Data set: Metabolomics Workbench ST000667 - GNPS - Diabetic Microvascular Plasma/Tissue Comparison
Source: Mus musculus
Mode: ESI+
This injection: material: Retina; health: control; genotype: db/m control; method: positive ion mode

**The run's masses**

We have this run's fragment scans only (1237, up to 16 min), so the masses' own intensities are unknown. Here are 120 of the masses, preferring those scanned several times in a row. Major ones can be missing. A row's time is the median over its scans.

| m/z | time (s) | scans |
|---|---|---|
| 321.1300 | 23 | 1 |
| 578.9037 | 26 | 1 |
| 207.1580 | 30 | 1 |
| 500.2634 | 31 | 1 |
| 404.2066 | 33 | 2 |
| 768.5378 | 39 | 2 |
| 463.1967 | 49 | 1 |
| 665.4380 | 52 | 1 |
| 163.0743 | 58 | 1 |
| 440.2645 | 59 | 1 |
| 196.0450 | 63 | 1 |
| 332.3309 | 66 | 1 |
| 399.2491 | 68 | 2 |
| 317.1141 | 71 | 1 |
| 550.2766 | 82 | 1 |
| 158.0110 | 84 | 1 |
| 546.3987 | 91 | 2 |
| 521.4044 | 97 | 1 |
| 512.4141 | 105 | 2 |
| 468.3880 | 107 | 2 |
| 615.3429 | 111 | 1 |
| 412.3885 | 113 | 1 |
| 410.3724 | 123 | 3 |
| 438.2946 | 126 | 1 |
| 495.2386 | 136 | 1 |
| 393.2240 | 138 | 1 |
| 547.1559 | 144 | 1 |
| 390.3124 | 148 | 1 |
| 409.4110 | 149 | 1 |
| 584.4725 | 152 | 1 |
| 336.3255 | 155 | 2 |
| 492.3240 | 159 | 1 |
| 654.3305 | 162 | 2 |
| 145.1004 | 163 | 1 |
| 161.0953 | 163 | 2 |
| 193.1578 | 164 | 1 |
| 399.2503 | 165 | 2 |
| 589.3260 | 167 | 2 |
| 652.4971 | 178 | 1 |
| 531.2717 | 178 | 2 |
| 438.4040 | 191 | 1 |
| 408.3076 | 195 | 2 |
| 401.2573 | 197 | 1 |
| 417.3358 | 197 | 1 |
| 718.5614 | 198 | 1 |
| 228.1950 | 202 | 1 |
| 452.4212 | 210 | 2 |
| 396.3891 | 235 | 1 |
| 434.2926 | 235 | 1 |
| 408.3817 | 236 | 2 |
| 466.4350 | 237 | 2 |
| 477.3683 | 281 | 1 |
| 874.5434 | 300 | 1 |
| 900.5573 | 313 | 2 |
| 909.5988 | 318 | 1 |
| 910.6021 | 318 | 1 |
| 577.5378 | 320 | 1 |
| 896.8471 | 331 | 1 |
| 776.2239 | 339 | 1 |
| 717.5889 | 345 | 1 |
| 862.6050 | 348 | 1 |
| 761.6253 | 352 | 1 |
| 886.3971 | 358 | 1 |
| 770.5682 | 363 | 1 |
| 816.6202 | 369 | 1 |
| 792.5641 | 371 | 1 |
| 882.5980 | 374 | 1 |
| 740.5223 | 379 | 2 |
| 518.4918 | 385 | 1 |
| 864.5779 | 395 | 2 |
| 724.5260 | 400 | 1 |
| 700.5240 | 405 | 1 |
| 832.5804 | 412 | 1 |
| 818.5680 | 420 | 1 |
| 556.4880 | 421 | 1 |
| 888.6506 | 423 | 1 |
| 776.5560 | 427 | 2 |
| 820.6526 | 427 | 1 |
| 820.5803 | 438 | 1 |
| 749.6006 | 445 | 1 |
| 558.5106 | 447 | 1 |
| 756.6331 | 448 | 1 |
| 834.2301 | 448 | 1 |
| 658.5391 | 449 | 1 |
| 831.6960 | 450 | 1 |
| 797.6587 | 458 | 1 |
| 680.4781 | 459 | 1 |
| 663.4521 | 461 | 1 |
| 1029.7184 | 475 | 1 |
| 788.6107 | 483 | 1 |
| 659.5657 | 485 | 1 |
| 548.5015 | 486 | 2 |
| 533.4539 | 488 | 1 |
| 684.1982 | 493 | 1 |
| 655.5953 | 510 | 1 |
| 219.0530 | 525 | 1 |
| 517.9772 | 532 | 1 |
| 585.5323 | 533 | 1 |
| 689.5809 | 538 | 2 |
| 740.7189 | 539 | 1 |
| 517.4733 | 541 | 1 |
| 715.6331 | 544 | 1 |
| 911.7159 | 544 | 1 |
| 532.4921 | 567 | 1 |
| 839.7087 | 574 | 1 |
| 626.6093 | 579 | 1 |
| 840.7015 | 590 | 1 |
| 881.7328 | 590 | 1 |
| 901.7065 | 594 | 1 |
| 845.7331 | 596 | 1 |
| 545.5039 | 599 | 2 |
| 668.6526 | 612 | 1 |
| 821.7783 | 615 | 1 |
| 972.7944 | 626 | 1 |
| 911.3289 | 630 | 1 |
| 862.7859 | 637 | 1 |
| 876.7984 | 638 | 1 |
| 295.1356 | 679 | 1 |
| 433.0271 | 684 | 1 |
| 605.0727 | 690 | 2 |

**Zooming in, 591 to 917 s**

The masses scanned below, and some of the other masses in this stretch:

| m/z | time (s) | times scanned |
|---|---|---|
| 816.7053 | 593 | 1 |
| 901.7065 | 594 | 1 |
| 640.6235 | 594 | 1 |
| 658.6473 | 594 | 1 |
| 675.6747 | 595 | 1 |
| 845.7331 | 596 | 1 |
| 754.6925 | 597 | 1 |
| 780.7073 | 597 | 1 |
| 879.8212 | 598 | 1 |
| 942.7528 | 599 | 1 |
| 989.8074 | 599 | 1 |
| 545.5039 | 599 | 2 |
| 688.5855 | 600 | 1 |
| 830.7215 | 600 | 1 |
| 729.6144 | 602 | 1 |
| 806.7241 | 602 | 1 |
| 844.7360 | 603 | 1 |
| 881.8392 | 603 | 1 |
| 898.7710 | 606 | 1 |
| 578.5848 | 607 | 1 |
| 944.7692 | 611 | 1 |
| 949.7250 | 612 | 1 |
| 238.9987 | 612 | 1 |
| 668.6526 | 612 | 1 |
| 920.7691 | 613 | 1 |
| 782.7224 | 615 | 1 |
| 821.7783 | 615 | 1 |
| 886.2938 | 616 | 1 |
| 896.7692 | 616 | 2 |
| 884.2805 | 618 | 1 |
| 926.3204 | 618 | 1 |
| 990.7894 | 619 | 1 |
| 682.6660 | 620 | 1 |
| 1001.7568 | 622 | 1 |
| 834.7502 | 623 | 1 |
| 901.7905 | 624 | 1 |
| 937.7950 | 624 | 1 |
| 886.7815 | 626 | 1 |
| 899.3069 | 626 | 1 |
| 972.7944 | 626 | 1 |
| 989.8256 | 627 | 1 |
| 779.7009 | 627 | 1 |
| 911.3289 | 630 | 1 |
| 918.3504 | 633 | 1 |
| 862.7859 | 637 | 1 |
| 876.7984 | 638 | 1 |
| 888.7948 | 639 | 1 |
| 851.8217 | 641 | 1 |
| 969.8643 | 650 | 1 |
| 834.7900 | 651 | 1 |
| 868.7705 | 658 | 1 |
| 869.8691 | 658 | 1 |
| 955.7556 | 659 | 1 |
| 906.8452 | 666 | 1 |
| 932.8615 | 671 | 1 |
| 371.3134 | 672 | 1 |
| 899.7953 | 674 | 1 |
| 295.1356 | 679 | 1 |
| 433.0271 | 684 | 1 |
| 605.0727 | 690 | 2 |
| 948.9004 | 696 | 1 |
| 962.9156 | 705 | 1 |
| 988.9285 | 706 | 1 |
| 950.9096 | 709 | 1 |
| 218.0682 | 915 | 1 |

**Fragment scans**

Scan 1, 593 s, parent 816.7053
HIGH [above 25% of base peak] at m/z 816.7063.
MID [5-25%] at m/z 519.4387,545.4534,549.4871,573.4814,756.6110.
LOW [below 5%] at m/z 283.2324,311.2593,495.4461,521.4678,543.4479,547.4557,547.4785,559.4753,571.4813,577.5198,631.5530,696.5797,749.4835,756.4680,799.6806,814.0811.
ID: Lipid: TG 48:4 (C51H90O6, [M+NH4]+). Only the total of carbons and double bonds is known.
Annotated peaks: 311.2593 C19H35O3+ | 519.4387 C33H59O4+ | 545.4534 C35H61O4+ | 549.4871 C35H65O4+ | 577.5198 C37H69O4+ | 799.6806 C51H91O6+ | 816.7063 C51H94NO6+ (precursor)

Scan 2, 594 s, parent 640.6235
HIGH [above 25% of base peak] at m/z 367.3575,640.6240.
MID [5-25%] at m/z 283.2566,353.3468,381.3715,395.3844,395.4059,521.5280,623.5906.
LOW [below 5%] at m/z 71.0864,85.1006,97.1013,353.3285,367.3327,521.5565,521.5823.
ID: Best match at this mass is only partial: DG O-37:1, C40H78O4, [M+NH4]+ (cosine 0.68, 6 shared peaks). Candidate ion formulas, none certain: C40H82NO4+, score 0.66. Assuming C40H82NO4+: fragment formulas: 521.5280 C35H69O2+, 381.3715 C25H49O2+, 367.3575 C24H47O2+, 97.1013 C7H13+, 85.1006 C6H13+.

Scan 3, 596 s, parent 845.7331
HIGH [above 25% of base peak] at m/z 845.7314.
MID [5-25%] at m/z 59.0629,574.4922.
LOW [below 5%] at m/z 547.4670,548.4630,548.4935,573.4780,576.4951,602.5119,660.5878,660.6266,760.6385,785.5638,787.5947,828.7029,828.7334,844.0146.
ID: Composition C52H97N2O6+; not identified further. Another ion of the same compound would help confirm this.
Annotated peaks: 547.4670 C30H63N2O6+ | 548.4935 C34H64N2O3+• | 602.5119 C38H68NO4+ | 660.5878 C42H78NO4+ | 660.6266 C43H82NO3+ | 828.7029 C52H94NO6+ | 828.7334 C52H96N2O5+• | 845.7314 C52H97N2O6+ (precursor)

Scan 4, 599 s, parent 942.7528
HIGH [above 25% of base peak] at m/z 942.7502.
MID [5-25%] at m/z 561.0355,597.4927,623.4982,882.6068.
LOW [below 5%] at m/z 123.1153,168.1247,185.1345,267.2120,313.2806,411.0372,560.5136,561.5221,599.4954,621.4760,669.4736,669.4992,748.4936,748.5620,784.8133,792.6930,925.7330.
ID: Composition C61H100NO6+; not identified further.

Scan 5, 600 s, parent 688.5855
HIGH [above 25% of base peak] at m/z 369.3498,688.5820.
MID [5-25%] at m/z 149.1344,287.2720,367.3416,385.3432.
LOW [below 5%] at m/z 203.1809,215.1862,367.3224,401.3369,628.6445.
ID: Ion formula probably C43H78NO5+.
Annotated peaks: 287.2720 C21H35+ | 369.3498 C27H45+ | 688.5820 C43H78NO5+ (precursor)

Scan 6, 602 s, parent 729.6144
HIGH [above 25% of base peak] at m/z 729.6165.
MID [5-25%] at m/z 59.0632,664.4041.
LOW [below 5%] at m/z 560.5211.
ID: Ion formula probably C45H81N2O5+. Another ion of the same compound would help confirm this.

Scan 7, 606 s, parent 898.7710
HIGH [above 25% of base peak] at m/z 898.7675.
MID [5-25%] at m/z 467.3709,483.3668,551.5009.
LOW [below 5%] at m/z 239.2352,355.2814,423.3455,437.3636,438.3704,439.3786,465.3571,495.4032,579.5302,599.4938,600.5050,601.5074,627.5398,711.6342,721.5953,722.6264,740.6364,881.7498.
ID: Ion formula probably C57H102NO6+.

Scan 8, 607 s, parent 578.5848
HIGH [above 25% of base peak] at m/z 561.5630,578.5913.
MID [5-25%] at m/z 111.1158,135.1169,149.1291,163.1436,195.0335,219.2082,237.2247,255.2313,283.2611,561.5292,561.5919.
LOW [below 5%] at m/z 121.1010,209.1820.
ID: Candidate ion formulas, none certain: C38H76NO2+, score 0.70. Assuming C38H76NO2+: assigned ions: 561.5630 C38H73O2+, 283.2611 C18H35O2+, 255.2313 C16H31O2+, 135.1169 C10H15+, 121.1010 C9H13+, 111.1158 C8H15+.

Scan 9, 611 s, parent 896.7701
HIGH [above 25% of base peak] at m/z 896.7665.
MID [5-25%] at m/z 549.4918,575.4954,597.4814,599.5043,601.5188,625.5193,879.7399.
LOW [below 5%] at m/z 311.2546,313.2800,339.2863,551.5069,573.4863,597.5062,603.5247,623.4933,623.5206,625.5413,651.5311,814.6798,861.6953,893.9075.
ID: Composition C57H102NO6+; not identified further.
Annotated peaks: 549.4918 C38H63NO+• | 551.5069 C38H65NO+• | 573.4863 C37H65O4+ | 597.5062 C36H69O6+ | 599.5043 C39H67O4+ | 601.5188 C39H69O4+ | 623.4933 C40H65NO4+• | 623.5206 C38H71O6+ | 625.5193 C41H69O4+ | 625.5413 C38H73O6+ | 651.5311 C43H71O4+ | 814.6798 C55H90O4+• | 879.7399 C57H99O6+ | 896.7665 C57H102NO6+ (precursor)

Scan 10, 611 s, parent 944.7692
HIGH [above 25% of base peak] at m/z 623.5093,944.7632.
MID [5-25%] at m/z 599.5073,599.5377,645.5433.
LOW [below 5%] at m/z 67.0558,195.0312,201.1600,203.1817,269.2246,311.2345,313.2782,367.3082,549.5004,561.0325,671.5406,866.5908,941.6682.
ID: Composition C61H102NO6+; not identified further.
Annotated peaks: 269.2246 C20H29+ | 549.5004 C39H65O+ | 599.5073 C42H65NO+• | 599.5377 C40H71O3+ | 623.5093 C37H69NO6+• | 645.5433 C41H73O5+ | 671.5406 C46H71O3+ | 944.7632 C61H102NO6+ (precursor)

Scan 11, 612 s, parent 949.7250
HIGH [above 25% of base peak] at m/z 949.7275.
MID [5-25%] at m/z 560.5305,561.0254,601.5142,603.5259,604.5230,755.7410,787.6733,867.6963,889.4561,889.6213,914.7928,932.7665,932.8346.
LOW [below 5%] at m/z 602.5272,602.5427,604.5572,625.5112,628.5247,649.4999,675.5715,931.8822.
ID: Composition C61H98NaO6+; not identified further. Another ion of the same compound would help confirm this.
Annotated peaks: 601.5142 C37H70NaO4+ | 602.5427 C43H70O+• | 604.5230 C42H68O2+• | 649.4999 C46H65O2+ | 949.7275 C61H98NaO6+ (precursor)

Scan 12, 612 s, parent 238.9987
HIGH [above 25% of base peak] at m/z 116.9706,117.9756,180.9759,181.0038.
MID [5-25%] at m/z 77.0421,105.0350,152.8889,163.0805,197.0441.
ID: Reads as calcium adduct ion (CaC4H11N2O5S+).

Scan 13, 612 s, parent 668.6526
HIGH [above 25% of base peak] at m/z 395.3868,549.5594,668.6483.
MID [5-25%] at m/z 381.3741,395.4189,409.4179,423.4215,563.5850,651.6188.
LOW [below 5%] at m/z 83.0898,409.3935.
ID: Candidate ion formulas, none certain: C42H86NO4+, score 0.84. Assuming C42H86NO4+: peaks explained: 549.5594 C37H73O2+, 423.4215 C28H55O2+, 395.3868 C26H51O2+, 381.3741 C25H49O2+.

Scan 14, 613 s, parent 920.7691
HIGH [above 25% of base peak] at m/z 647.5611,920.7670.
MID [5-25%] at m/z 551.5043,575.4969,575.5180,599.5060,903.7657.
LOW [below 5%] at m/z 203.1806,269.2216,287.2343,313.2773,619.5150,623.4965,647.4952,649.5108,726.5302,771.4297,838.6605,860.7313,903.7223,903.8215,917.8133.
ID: Composition C59H102NO6+; not identified further.
Annotated peaks: 551.5043 C35H67O4+ | 575.5180 C41H67O+ | 647.5611 C41H75O5+ | 903.7657 C59H101NO5+• | 920.7670 C59H102NO6+ (precursor)

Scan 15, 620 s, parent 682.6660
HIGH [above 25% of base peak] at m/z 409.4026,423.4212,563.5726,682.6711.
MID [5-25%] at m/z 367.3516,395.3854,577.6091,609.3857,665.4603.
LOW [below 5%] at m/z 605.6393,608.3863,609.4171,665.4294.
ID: Candidate ion formulas, none certain: C43H88NO4+, score 0.32.

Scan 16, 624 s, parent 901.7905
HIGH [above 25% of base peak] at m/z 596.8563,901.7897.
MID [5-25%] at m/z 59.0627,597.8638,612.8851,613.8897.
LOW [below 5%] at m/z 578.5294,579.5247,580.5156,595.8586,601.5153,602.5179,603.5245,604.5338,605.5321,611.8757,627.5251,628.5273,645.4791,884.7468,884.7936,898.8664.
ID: Ion formula probably C56H105N2O6+. Another ion of the same compound would help confirm this.

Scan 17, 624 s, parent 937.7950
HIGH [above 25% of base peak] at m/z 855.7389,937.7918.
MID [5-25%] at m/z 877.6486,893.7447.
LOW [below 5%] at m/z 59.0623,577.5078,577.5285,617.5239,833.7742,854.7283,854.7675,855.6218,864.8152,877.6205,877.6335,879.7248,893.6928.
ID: Composition C59H105N2O6+; not identified further. Another ion of the same compound would help confirm this.
Annotated peaks: 577.5078 C39H65N2O+ | 577.5285 C36H69N2O3+ | 855.7389 C55H99O6+ | 879.7248 C56H97NO6+• | 893.7447 C57H99NO6+• | 937.7918 C59H105N2O6+ (precursor)

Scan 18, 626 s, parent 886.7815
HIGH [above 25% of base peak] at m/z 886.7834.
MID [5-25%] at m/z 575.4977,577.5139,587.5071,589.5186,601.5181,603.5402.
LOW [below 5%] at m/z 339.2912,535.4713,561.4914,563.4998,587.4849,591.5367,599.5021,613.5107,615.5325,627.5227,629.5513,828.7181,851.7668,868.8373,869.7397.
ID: Composition C56H104NO6+; not identified further.
Annotated peaks: 535.4713 C34H63O4+ | 563.4998 C36H67O4+ | 589.5186 C38H69O4+ | 591.5367 C38H71O4+ | 599.5021 C39H67O4+ | 601.5181 C39H69O4+ | 615.5325 C40H71O4+ | 629.5513 C41H73O4+ | 828.7181 C53H96O6+• | 851.7668 C56H101NO4+• | 886.7834 C56H104NO6+ (precursor)

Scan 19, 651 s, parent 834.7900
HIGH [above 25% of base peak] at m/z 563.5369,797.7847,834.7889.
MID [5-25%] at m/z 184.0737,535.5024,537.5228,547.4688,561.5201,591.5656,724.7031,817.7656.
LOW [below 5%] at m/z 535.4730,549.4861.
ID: Ion formula probably C53H104NO5+.
Annotated peaks: 535.4730 C34H63O4+ | 537.5228 C35H69O3+ | 561.5201 C37H69O3+ | 563.5369 C37H71O3+ | 817.7656 C53H101O5+ | 834.7889 C53H104NO5+ (precursor)

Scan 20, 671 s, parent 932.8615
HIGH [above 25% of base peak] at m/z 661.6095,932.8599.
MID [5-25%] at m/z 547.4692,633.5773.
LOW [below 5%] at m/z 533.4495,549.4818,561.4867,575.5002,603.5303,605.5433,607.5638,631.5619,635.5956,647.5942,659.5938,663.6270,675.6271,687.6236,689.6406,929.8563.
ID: [M+NH4]+ of TG 56:2, C59H110O6 (rule-based lipid annotation).
Annotated peaks: 547.4692 C35H63O4+ | 561.4867 C36H65O4+ | 575.5002 C37H67O4+ | 603.5303 C39H71O4+ | 607.5638 C39H75O4+ | 631.5619 C41H75O4+ | 633.5773 C41H77O4+ | 635.5956 C41H79O4+ | 647.5942 C42H79O4+ | 659.5938 C43H79O4+ | 661.6095 C43H81O4+ | 675.6271 C44H83O4+ | 687.6236 C45H83O4+ | 689.6406 C45H85O4+ | 932.8599 C59H114NO6+ (precursor)

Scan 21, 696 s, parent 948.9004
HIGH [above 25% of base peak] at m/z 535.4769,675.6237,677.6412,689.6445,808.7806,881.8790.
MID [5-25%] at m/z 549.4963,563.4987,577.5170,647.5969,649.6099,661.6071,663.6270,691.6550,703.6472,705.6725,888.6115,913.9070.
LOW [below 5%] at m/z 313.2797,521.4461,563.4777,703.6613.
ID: Composition C60H118NO6+; not identified further.
Annotated peaks: 577.5170 C37H69O4+ | 647.5969 C42H79O4+ | 649.6099 C42H81O4+ | 663.6270 C43H83O4+ | 675.6237 C44H83O4+ | 677.6412 C44H85O4+ | 689.6445 C45H85O4+ | 691.6550 C45H87O4+ | 703.6613 C46H87O4+ | 705.6725 C46H89O4+

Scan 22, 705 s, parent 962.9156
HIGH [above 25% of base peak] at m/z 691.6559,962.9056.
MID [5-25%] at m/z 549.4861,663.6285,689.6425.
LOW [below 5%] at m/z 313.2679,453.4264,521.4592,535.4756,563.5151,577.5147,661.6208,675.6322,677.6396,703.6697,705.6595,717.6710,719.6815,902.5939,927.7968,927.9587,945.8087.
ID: [M+NH4]+ of C61H116O6. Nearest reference: TG 58:1; the fit is partial.
Annotated peaks: 549.4861 C35H65O4+ | 577.5147 C37H69O4+ | 677.6396 C44H85O4+ | 691.6559 C45H87O4+ | 717.6710 C47H89O4+ | 962.9056 C61H120NO6+ (precursor)

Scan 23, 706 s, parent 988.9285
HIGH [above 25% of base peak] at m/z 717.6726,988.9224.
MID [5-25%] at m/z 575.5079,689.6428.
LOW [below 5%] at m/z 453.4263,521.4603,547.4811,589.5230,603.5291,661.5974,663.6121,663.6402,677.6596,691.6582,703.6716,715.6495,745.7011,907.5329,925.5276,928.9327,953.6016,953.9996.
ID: Level 4: C63H122NO6+.
Annotated peaks: 689.6428 C45H85O4+ | 691.6582 C45H87O4+ | 715.6495 C46H85NO4+• | 717.6726 C47H89O4+ | 988.9224 C63H122NO6+ (precursor)

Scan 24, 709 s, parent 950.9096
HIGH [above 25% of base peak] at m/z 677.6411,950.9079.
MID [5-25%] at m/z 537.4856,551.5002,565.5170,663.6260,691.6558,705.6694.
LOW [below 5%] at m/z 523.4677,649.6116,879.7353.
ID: triacylglycerol; TG 57:0; C60H116O6; [M+NH4]+. Only the total of carbons and double bonds is known.
Annotated peaks: 537.4856 C34H65O4+ | 551.5002 C35H67O4+ | 565.5170 C36H69O4+ | 649.6116 C42H81O4+ | 663.6260 C43H83O4+ | 677.6411 C44H85O4+ | 691.6558 C45H87O4+ | 950.9079 C60H120NO6+ (precursor)

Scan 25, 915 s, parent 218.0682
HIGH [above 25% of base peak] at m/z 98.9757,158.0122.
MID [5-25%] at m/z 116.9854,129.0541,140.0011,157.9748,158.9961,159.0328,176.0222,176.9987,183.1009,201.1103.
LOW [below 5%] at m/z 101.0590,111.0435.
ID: Reads as calcium adduct ion (CaC5H17NO4Na+).

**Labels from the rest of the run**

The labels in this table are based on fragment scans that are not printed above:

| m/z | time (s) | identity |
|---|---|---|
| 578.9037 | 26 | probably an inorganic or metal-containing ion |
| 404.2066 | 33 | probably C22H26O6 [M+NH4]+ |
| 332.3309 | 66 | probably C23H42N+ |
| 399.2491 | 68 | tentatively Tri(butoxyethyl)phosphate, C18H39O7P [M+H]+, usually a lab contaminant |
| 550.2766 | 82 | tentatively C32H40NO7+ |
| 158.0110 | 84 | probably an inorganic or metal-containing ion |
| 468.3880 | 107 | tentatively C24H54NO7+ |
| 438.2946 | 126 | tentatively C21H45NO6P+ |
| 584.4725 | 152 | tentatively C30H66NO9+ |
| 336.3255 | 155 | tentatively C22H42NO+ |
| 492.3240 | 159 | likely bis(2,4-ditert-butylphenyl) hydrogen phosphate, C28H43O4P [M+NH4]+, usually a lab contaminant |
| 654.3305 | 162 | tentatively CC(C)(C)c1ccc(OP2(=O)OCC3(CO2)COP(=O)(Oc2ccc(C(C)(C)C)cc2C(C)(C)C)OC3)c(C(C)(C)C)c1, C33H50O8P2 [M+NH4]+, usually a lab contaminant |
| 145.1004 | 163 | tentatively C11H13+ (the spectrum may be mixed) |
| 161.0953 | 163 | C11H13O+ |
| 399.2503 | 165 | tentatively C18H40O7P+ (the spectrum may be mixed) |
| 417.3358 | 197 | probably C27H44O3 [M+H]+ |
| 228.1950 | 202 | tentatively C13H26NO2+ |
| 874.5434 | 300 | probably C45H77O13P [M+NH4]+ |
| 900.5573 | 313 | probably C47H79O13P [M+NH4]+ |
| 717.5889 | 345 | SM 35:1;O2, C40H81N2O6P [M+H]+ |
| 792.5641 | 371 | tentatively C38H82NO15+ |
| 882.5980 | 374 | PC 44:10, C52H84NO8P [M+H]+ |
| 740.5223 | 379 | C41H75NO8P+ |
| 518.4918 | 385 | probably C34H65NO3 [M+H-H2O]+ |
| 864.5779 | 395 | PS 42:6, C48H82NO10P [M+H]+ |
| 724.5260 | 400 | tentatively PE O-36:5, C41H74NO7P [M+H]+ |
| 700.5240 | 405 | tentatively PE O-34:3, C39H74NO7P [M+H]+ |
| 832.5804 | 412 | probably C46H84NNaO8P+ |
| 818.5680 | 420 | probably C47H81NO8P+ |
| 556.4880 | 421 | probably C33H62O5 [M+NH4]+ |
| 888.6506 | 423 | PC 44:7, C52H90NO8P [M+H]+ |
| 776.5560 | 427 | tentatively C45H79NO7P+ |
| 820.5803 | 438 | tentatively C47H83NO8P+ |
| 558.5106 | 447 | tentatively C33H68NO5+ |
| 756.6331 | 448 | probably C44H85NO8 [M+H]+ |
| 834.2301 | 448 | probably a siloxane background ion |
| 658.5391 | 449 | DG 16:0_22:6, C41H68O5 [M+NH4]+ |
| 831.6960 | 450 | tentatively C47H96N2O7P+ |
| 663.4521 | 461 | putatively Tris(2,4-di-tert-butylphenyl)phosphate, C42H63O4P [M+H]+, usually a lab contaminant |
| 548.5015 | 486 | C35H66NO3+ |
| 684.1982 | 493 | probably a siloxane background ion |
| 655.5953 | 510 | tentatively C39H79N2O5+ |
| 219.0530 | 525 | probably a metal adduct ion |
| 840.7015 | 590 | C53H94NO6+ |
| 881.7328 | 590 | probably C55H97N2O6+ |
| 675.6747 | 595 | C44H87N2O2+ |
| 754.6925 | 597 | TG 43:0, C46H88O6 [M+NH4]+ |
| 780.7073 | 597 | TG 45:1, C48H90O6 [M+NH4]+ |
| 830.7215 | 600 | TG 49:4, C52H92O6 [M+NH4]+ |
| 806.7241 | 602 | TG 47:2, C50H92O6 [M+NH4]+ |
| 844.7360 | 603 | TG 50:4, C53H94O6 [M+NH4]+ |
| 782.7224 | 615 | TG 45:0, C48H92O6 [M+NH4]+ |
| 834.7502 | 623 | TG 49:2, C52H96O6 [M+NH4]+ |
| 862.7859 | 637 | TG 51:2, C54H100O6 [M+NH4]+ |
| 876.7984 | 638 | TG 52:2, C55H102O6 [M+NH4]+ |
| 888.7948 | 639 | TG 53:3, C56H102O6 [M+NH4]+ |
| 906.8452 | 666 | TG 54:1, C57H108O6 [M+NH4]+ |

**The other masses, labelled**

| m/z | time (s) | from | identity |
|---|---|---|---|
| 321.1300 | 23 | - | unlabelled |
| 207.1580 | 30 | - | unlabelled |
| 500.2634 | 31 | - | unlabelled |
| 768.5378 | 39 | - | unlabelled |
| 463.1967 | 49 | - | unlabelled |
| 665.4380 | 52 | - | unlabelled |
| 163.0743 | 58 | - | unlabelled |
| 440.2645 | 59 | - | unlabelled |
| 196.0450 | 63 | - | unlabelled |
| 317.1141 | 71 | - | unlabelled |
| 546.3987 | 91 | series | likely a PEG-type polymer or detergent, one of a series with steps of C2H4O |
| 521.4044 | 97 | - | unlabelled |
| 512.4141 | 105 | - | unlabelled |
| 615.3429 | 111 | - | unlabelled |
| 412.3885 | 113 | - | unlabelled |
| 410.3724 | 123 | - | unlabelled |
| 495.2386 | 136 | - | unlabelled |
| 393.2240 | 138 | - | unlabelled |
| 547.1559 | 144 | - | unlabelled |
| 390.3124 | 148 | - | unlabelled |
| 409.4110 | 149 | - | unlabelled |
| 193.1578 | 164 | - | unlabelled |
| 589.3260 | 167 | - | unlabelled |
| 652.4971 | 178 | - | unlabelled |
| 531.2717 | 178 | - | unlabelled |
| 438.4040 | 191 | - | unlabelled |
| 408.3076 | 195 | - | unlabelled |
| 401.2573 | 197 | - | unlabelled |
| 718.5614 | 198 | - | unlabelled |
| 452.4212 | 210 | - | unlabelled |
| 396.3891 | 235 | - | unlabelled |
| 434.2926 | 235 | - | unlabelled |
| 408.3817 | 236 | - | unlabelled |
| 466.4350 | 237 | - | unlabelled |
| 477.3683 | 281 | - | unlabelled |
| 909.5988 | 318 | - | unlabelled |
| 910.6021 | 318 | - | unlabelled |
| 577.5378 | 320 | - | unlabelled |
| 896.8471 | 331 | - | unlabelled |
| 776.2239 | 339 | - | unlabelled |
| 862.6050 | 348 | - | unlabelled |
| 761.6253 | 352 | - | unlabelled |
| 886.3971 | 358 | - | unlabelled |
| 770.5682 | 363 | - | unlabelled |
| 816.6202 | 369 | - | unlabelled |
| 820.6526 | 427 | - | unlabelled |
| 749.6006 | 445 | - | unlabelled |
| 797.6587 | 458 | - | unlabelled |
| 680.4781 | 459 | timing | probably [M+NH4]+ of the molecule that gives 663.4521 (putatively Tris(2,4-di-tert-butylphenyl)phosphate), usually a lab contaminant |
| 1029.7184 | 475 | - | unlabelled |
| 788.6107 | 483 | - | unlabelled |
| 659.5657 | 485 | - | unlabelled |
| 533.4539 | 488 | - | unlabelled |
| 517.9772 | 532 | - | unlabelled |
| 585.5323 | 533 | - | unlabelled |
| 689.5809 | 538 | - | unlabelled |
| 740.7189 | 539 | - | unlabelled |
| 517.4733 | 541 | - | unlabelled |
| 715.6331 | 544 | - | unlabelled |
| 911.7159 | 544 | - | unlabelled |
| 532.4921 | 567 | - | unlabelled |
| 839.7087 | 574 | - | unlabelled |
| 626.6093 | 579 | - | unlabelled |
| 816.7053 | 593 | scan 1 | TG 48:4, C51H90O6 [M+NH4]+ |
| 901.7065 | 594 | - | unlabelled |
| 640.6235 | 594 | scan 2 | unlabelled |
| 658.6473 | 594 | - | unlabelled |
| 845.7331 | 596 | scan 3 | probably C52H97N2O6+ |
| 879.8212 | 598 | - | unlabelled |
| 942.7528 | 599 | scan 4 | probably C61H100NO6+ |
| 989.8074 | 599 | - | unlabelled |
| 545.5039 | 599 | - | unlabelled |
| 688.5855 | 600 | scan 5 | tentatively C43H78NO5+ |
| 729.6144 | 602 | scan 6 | tentatively C45H81N2O5+ |
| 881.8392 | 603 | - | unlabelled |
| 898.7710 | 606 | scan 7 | perhaps an isotope peak of C57H102NO6+ |
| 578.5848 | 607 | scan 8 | unlabelled |
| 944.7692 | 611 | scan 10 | C61H102NO6+ |
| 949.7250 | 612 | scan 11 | probably C61H98NaO6+ |
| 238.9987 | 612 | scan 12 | probably a calcium adduct ion |
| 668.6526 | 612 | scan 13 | unlabelled |
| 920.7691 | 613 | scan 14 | C59H102NO6+ |
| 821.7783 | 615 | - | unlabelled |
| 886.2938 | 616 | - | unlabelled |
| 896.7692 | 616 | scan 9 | C57H102NO6+ |
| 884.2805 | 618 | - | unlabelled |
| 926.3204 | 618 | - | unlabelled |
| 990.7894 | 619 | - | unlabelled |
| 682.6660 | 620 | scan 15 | unlabelled |
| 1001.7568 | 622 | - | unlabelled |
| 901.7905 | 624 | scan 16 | tentatively C56H105N2O6+ |
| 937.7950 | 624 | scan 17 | probably C59H105N2O6+ |
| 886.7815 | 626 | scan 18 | C56H104NO6+ |
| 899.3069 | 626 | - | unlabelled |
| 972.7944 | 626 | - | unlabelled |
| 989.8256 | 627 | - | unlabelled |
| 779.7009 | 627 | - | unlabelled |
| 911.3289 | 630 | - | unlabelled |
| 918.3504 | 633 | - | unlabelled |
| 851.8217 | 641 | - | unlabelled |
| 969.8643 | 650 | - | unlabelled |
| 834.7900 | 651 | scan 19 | tentatively C53H104NO5+ |
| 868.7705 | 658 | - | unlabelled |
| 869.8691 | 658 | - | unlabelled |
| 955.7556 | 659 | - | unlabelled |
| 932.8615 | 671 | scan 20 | TG 56:2, C59H110O6 [M+NH4]+ |
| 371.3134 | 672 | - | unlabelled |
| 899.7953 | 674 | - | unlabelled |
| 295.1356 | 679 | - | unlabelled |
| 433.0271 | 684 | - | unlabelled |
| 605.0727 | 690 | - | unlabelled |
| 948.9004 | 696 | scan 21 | C60H118NO6+ |
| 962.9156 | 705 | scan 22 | tentatively TG 58:1 or an isomer, C61H116O6 [M+NH4]+ |
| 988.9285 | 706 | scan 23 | C63H122NO6+ |
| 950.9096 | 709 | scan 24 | TG 57:0, C60H116O6 [M+NH4]+ |
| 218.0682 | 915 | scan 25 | probably a calcium adduct ion |

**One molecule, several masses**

- At 461 s, 2 masses probably come from one molecule, putatively Tris(2,4-di-tert-butylphenyl)phosphate (C42H63O4P), usually a lab contaminant: 663.4521 [M+H]+ and 680.4781 [M+NH4]+.